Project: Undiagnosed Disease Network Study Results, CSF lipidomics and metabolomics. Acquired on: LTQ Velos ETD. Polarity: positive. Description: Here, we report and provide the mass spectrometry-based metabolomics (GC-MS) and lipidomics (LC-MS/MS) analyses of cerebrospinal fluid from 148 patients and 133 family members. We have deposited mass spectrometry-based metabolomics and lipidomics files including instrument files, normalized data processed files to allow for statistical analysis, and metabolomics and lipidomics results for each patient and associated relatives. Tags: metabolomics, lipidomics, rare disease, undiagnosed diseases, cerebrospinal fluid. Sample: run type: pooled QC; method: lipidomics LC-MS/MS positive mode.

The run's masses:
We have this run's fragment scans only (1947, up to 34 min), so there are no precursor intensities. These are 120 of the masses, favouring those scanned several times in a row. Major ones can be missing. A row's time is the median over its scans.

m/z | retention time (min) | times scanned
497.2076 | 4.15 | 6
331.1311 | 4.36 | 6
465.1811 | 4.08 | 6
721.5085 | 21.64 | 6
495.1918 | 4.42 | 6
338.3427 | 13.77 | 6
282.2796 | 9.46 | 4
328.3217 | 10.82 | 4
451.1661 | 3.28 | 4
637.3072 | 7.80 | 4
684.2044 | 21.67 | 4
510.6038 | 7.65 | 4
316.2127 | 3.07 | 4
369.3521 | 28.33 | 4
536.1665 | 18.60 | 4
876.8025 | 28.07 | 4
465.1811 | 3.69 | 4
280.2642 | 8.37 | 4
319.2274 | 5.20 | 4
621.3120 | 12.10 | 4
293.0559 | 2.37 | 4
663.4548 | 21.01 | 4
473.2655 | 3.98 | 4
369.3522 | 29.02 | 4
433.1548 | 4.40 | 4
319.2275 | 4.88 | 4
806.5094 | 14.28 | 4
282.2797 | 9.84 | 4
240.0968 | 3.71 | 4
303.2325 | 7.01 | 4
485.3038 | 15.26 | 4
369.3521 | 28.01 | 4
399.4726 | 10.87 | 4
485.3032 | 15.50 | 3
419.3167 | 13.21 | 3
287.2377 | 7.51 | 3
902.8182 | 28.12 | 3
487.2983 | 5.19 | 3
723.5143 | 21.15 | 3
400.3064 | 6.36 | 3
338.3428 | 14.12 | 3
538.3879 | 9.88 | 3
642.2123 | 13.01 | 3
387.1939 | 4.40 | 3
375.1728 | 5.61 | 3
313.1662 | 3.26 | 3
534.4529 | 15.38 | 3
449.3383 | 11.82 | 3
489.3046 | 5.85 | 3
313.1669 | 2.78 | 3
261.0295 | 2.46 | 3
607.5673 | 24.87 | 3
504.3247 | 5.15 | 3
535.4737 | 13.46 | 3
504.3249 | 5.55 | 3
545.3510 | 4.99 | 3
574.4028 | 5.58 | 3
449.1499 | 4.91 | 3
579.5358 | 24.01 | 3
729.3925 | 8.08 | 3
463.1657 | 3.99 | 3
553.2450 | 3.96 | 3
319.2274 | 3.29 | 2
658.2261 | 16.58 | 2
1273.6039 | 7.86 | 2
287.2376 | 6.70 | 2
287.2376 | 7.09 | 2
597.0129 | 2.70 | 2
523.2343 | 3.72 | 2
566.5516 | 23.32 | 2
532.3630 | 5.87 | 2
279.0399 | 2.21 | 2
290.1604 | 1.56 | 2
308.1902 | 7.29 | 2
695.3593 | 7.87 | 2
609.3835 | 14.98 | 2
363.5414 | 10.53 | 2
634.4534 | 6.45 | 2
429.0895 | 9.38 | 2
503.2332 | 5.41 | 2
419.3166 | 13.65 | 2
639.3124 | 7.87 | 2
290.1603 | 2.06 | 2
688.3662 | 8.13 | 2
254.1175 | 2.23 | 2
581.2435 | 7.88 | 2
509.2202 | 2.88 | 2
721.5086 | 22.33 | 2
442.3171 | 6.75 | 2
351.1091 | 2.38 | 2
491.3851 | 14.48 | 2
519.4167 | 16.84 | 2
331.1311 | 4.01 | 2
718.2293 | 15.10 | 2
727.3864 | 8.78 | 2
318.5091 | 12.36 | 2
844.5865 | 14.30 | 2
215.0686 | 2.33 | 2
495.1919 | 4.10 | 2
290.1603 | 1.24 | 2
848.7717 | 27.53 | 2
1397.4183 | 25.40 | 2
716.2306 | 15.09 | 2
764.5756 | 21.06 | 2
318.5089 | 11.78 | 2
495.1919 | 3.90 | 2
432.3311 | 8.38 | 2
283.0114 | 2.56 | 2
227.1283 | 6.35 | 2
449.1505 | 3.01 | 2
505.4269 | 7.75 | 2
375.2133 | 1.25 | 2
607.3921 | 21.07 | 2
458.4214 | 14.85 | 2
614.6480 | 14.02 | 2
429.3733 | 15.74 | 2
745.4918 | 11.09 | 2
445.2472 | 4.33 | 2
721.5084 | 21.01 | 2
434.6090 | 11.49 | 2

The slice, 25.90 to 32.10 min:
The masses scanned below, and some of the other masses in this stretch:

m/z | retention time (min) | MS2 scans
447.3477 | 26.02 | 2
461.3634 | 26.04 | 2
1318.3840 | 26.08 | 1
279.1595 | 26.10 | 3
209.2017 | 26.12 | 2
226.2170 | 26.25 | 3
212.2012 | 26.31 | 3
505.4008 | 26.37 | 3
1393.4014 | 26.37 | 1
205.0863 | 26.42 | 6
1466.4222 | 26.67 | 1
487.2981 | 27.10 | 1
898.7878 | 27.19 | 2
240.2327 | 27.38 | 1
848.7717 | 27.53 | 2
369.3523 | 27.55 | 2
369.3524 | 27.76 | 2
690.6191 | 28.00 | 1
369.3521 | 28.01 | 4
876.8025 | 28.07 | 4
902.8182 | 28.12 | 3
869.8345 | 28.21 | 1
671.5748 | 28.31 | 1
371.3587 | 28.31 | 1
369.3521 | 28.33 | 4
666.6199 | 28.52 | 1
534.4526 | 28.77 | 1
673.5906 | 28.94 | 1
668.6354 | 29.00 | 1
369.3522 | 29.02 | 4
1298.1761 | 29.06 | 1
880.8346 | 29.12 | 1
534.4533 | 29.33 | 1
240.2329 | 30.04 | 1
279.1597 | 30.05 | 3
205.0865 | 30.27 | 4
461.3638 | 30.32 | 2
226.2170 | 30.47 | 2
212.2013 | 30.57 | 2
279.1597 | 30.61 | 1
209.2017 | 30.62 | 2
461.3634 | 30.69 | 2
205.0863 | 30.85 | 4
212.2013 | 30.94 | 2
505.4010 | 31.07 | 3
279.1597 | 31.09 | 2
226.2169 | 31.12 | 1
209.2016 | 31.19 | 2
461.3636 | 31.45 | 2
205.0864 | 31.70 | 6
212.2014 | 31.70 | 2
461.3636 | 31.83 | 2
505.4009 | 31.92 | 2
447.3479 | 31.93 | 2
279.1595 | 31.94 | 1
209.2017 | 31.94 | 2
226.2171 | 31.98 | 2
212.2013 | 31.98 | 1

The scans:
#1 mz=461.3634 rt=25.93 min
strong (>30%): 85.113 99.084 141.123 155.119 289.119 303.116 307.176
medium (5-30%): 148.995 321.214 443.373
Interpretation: Ion formula probably C29H49O4+. This scan alone may not settle the call. Some main peaks are unassigned, so the spectrum may be mixed.

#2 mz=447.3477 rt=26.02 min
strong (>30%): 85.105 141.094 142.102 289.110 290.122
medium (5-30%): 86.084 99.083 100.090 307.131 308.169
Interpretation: Ion formula probably C28H47O4+. This scan alone may not settle the call. Some main peaks are unassigned, so the spectrum may be mixed.

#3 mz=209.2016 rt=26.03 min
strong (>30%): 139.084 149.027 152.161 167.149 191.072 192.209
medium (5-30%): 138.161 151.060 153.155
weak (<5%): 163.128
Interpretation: Ion formula C13H25N2+; adduct and structure open. This scan alone may not settle the call.

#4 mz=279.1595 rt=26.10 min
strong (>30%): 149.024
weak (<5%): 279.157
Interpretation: Ion C16H23O4+, likely [M+H]+ of C16H22O4; structure open. (p = 0.84). Class: Benzene and substituted derivatives.
Candidates for C16H22O4 [M+H]+, with the chance of each: Dibutyl phthalate, CCCCOC(=O)c1ccccc1C(=O)OCCCC 0.34; Diisobutyl phthalate, CC(C)COC(=O)c1ccccc1C(=O)OCC(C)C 0.05; Octyl hydrogen phthalate, CCCCCCCCOC(=O)c1ccccc1C(=O)O 0.05; other 0.56
Peaks: m/z 149.024 C8H5O3+; m/z 279.157 precursor

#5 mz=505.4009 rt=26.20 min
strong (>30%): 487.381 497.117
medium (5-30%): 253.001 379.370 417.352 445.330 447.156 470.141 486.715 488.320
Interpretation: Reads as siloxane background ion. This scan alone may not settle the call. (p = 0.93)

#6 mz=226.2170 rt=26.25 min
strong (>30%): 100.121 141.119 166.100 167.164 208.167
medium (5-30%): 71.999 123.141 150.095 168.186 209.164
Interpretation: Ion formula probably C14H28NO+. This scan alone may not settle the call. Some main peaks are unassigned, so the spectrum may be mixed.

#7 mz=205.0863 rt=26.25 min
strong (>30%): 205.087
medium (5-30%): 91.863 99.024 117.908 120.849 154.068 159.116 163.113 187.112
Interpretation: Ion formula C12H13O3+; adduct and structure open. This scan alone may not settle the call.

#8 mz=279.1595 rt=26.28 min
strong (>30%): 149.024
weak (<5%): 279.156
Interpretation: Tentatively Dibutyl phthalate, CCCCOC(=O)c1ccccc1C(=O)OCCCC or a related isomer (C16H22O4, [M+H]+). (p = 0.53). Class: Benzene and substituted derivatives.
Candidates for C16H22O4 [M+H]+, with the chance of each: Dibutyl phthalate, CCCCOC(=O)c1ccccc1C(=O)OCCCC 0.37; Diisobutyl phthalate, CC(C)COC(=O)c1ccccc1C(=O)OCC(C)C 0.07; Octyl hydrogen phthalate, CCCCCCCCOC(=O)c1ccccc1C(=O)O 0.06; other 0.50
Peaks: m/z 149.024 C8H5O3+; m/z 279.156 precursor

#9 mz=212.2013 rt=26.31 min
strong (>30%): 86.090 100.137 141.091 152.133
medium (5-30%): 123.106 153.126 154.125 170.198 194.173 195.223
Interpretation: Ion formula probably C13H26NO+. Some main peaks are unassigned, so the spectrum may be mixed.

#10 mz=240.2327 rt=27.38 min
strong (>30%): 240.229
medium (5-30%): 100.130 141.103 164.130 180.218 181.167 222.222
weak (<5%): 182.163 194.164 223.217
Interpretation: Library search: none. No formula scored well. Neutral losses: H2O to 222.222.

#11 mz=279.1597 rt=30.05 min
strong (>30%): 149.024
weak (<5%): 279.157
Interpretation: Ion C16H23O4+, likely [M+H]+ of C16H22O4; structure open. (p = 0.84). Class: Benzene and substituted derivatives.
Candidates for C16H22O4 [M+H]+, with the chance of each: Dibutyl phthalate, CCCCOC(=O)c1ccccc1C(=O)OCCCC 0.34; Diisobutyl phthalate, CC(C)COC(=O)c1ccccc1C(=O)OCC(C)C 0.05; Octyl hydrogen phthalate, CCCCCCCCOC(=O)c1ccccc1C(=O)O 0.05; other 0.56
Peaks: m/z 149.024 C8H5O3+; m/z 279.157 precursor

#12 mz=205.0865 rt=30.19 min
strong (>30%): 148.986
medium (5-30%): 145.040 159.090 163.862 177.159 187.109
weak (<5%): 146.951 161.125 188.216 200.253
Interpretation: Ion formula probably C12H13O3+. This scan alone may not settle the call. Some main peaks are unassigned, so the spectrum may be mixed.

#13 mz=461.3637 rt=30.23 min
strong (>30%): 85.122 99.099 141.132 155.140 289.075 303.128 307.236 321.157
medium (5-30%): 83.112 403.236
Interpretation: Ion formula probably C29H49O4+. Another ion of the same compound would help confirm this. Some main peaks are unassigned, so the spectrum may be mixed.

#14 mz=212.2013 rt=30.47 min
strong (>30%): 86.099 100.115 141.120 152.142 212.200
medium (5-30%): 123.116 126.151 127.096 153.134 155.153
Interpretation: Ion formula probably C13H26NO+.

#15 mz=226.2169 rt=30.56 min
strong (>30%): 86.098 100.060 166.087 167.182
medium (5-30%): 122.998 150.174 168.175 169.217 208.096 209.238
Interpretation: Ion formula probably C14H28NO+. This scan alone may not settle the call.

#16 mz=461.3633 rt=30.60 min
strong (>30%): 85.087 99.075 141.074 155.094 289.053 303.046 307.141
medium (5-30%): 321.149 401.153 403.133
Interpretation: Ion formula probably C29H49O4+. Another ion of the same compound would help confirm this. Some main peaks are unassigned, so the spectrum may be mixed.

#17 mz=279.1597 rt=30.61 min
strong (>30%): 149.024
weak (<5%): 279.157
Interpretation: Ion C16H23O4+, likely [M+H]+ of C16H22O4; structure open. (p = 0.85). Class: Benzene and substituted derivatives.
Candidates for C16H22O4 [M+H]+, with the chance of each: Dibutyl phthalate, CCCCOC(=O)c1ccccc1C(=O)OCCCC 0.34; Diisobutyl phthalate, CC(C)COC(=O)c1ccccc1C(=O)OCC(C)C 0.07; Octyl hydrogen phthalate, CCCCCCCCOC(=O)c1ccccc1C(=O)O 0.06; other 0.53
Peaks: m/z 149.024 C8H5O3+; m/z 279.157 precursor

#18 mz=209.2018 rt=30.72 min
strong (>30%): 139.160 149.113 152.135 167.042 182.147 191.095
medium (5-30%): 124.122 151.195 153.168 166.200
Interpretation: Ion formula C13H25N2+; adduct and structure open. This scan alone may not settle the call.

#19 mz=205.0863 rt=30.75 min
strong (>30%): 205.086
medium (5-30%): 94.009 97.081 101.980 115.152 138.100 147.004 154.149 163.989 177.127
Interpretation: Ion formula probably C12H13O3+. This scan alone may not settle the call.

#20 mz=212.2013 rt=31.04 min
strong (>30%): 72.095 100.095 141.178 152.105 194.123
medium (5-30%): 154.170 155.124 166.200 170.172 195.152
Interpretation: Ion formula probably C13H26NO+. Some main peaks are unassigned, so the spectrum may be mixed.

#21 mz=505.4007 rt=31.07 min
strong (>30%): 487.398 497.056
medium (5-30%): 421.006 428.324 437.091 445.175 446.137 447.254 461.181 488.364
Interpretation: Ion formula probably C30H53N2O4+. This scan alone may not settle the call. Some main peaks are unassigned, so the spectrum may be mixed.

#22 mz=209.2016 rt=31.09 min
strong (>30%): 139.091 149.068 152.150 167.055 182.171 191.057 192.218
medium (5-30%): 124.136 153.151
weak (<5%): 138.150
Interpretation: Ion formula C13H25N2+; adduct and structure open. This scan alone may not settle the call.

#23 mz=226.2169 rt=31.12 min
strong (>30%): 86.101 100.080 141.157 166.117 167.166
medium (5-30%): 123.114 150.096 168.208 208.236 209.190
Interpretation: Ion formula probably C14H28NO+. This scan alone may not settle the call. Some main peaks are unassigned, so the spectrum may be mixed.

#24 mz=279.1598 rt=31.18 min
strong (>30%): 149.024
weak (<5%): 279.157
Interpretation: Ion C16H23O4+, likely [M+H]+ of C16H22O4; structure open. (p = 0.84). Class: Benzene and substituted derivatives.
Candidates for C16H22O4 [M+H]+, with the chance of each: Dibutyl phthalate, CCCCOC(=O)c1ccccc1C(=O)OCCCC 0.34; Diisobutyl phthalate, CC(C)COC(=O)c1ccccc1C(=O)OCC(C)C 0.07; Octyl hydrogen phthalate, CCCCCCCCOC(=O)c1ccccc1C(=O)O 0.07; other 0.52
Peaks: m/z 149.024 C8H5O3+; m/z 279.157 precursor

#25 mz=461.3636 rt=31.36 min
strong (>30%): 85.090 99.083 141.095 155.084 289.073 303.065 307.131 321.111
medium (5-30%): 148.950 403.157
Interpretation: Ion formula probably C29H49O4+. Another ion of the same compound would help confirm this. Some main peaks are unassigned, so the spectrum may be mixed.

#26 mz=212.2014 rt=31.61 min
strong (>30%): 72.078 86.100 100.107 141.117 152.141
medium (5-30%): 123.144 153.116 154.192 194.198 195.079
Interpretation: Ion formula probably C13H26NO+. Some main peaks are unassigned, so the spectrum may be mixed.

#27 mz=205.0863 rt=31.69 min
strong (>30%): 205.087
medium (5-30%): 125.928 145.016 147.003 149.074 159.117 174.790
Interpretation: Ion formula probably C12H13O3+. This scan alone may not settle the call.

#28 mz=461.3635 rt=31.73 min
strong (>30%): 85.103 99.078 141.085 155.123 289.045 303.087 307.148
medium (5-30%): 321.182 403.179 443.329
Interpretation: Ion formula probably C29H49O4+. Another ion of the same compound would help confirm this. Some main peaks are unassigned, so the spectrum may be mixed.

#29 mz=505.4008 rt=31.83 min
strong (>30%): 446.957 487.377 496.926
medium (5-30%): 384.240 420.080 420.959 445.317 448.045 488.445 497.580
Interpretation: Ion formula probably C30H53N2O4+. This scan alone may not settle the call.

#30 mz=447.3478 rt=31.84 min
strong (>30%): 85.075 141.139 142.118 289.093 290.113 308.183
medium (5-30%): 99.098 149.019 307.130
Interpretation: Ion formula probably C28H47O4+. This scan alone may not settle the call. Some main peaks are unassigned, so the spectrum may be mixed.

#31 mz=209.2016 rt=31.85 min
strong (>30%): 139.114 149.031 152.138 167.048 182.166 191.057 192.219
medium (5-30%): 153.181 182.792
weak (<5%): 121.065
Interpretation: Ion formula probably C13H25N2+. This scan alone may not settle the call.

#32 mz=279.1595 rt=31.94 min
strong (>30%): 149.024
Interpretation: Ion C16H23O4+, likely [M+H]+ of C16H22O4; structure open. (p = 0.84). Class: Benzene and substituted derivatives.
Candidates for C16H22O4 [M+H]+, with the chance of each: Dibutyl phthalate, CCCCOC(=O)c1ccccc1C(=O)OCCCC 0.34; Diisobutyl phthalate, CC(C)COC(=O)c1ccccc1C(=O)OCC(C)C 0.07; Octyl hydrogen phthalate, CCCCCCCCOC(=O)c1ccccc1C(=O)O 0.06; other 0.53
Peaks: m/z 149.024 C8H5O3+

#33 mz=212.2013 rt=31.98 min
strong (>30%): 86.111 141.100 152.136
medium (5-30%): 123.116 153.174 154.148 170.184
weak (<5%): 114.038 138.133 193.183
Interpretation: Ion formula probably C13H26NO+. This scan alone may not settle the call. Some main peaks are unassigned, so the spectrum may be mixed.

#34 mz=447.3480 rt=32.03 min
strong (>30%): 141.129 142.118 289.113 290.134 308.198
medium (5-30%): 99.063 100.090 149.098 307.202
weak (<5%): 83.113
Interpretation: Ion formula probably C28H47O4+. This scan alone may not settle the call. Some main peaks are unassigned, so the spectrum may be mixed.

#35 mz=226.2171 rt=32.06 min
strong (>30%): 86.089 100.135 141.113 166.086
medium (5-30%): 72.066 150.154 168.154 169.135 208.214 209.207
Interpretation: Ion formula probably C14H28NO+. This scan alone may not settle the call. Some main peaks are unassigned, so the spectrum may be mixed.

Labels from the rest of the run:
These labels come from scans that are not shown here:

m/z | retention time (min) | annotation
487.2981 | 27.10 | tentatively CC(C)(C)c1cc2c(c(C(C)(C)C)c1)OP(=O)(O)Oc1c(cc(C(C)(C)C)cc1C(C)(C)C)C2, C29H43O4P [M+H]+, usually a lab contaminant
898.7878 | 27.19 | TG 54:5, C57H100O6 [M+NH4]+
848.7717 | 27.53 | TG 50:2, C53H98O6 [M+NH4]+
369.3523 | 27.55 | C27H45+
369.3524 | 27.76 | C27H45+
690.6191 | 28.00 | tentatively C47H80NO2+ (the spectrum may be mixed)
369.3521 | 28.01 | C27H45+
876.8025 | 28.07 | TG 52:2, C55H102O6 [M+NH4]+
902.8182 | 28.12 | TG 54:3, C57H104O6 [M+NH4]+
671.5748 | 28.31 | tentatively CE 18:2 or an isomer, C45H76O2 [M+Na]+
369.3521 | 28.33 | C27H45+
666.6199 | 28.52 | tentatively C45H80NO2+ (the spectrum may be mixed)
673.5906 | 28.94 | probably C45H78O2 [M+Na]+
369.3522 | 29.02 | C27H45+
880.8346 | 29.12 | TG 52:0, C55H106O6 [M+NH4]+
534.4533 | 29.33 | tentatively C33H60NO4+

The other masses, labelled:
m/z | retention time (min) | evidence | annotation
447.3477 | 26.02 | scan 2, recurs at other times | tentatively C28H47O4+ (the spectrum may be mixed) (perhaps background, or a peak's tail)
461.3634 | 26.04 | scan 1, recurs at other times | tentatively C29H49O4+ (the spectrum may be mixed) (perhaps background, or a peak's tail)
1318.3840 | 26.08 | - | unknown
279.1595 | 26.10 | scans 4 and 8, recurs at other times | tentatively Dibutyl phthalate or an isomer, C16H22O4 [M+H]+, usually a lab contaminant (perhaps background, or a peak's tail)
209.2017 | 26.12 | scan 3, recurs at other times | probably C13H25N2+ (perhaps background, or a peak's tail)
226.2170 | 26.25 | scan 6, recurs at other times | tentatively C14H28NO+ (the spectrum may be mixed) (perhaps background, or a peak's tail)
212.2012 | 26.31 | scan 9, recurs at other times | tentatively C13H26NO+ (the spectrum may be mixed) (perhaps background, or a peak's tail)
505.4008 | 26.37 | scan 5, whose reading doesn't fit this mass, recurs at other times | unknown (perhaps background, or a peak's tail)
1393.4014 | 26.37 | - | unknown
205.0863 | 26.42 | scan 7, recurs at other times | probably C12H13O3+ (perhaps background, or a peak's tail)
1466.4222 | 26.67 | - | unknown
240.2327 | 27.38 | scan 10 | unknown
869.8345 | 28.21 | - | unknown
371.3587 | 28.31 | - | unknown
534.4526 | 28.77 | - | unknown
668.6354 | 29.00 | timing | probably [M+NH4]+ of the molecule that gives 673.5906 (C45H78O2)
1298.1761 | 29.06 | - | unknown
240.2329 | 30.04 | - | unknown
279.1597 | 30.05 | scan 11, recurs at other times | probably C16H22O4 [M+H]+ (perhaps background, or a peak's tail)
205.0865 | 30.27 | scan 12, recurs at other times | tentatively C12H13O3+ (the spectrum may be mixed) (perhaps background, or a peak's tail)
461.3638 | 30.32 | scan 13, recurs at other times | tentatively C29H49O4+ (the spectrum may be mixed) (perhaps background, or a peak's tail)
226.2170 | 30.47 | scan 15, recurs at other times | tentatively C14H28NO+ (perhaps background, or a peak's tail)
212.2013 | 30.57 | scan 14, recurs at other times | tentatively C13H26NO+ (perhaps background, or a peak's tail)
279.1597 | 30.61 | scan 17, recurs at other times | probably C16H22O4 [M+H]+ (perhaps background, or a peak's tail)
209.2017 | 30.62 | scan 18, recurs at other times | probably C13H25N2+ (perhaps background, or a peak's tail)
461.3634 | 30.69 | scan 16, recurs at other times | tentatively C29H49O4+ (the spectrum may be mixed) (perhaps background, or a peak's tail)
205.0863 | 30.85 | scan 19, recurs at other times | tentatively C12H13O3+ (perhaps background, or a peak's tail)
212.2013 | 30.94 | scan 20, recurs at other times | tentatively C13H26NO+ (the spectrum may be mixed) (perhaps background, or a peak's tail)
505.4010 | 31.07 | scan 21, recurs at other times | tentatively C30H53N2O4+ (the spectrum may be mixed) (perhaps background, or a peak's tail)
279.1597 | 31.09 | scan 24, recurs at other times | probably C16H22O4 [M+H]+ (perhaps background, or a peak's tail)
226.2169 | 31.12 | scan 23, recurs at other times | tentatively C14H28NO+ (the spectrum may be mixed) (perhaps background, or a peak's tail)
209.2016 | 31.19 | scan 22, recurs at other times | probably C13H25N2+ (perhaps background, or a peak's tail)
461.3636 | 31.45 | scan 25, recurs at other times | tentatively C29H49O4+ (the spectrum may be mixed) (perhaps background, or a peak's tail)
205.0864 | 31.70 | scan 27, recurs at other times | tentatively C12H13O3+ (perhaps background, or a peak's tail)
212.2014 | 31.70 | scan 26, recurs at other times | tentatively C13H26NO+ (the spectrum may be mixed) (perhaps background, or a peak's tail)
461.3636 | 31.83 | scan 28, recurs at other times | tentatively C29H49O4+ (the spectrum may be mixed) (perhaps background, or a peak's tail)
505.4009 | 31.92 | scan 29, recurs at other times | tentatively C30H53N2O4+ (perhaps background, or a peak's tail)
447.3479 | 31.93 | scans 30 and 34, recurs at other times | tentatively C28H47O4+ (the spectrum may be mixed) (perhaps background, or a peak's tail)
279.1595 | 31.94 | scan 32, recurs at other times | probably C16H22O4 [M+H]+ (perhaps background, or a peak's tail)
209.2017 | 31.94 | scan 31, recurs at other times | tentatively C13H25N2+ (perhaps background, or a peak's tail)
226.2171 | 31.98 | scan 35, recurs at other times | tentatively C14H28NO+ (the spectrum may be mixed) (perhaps background, or a peak's tail)
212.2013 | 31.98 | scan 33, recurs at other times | tentatively C13H26NO+ (the spectrum may be mixed) (perhaps background, or a peak's tail)

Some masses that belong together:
- At 28.94 min, 2 masses probably come from one molecule, C45H78O2: 673.5906 [M+Na]+ and 668.6354 [M+NH4]+.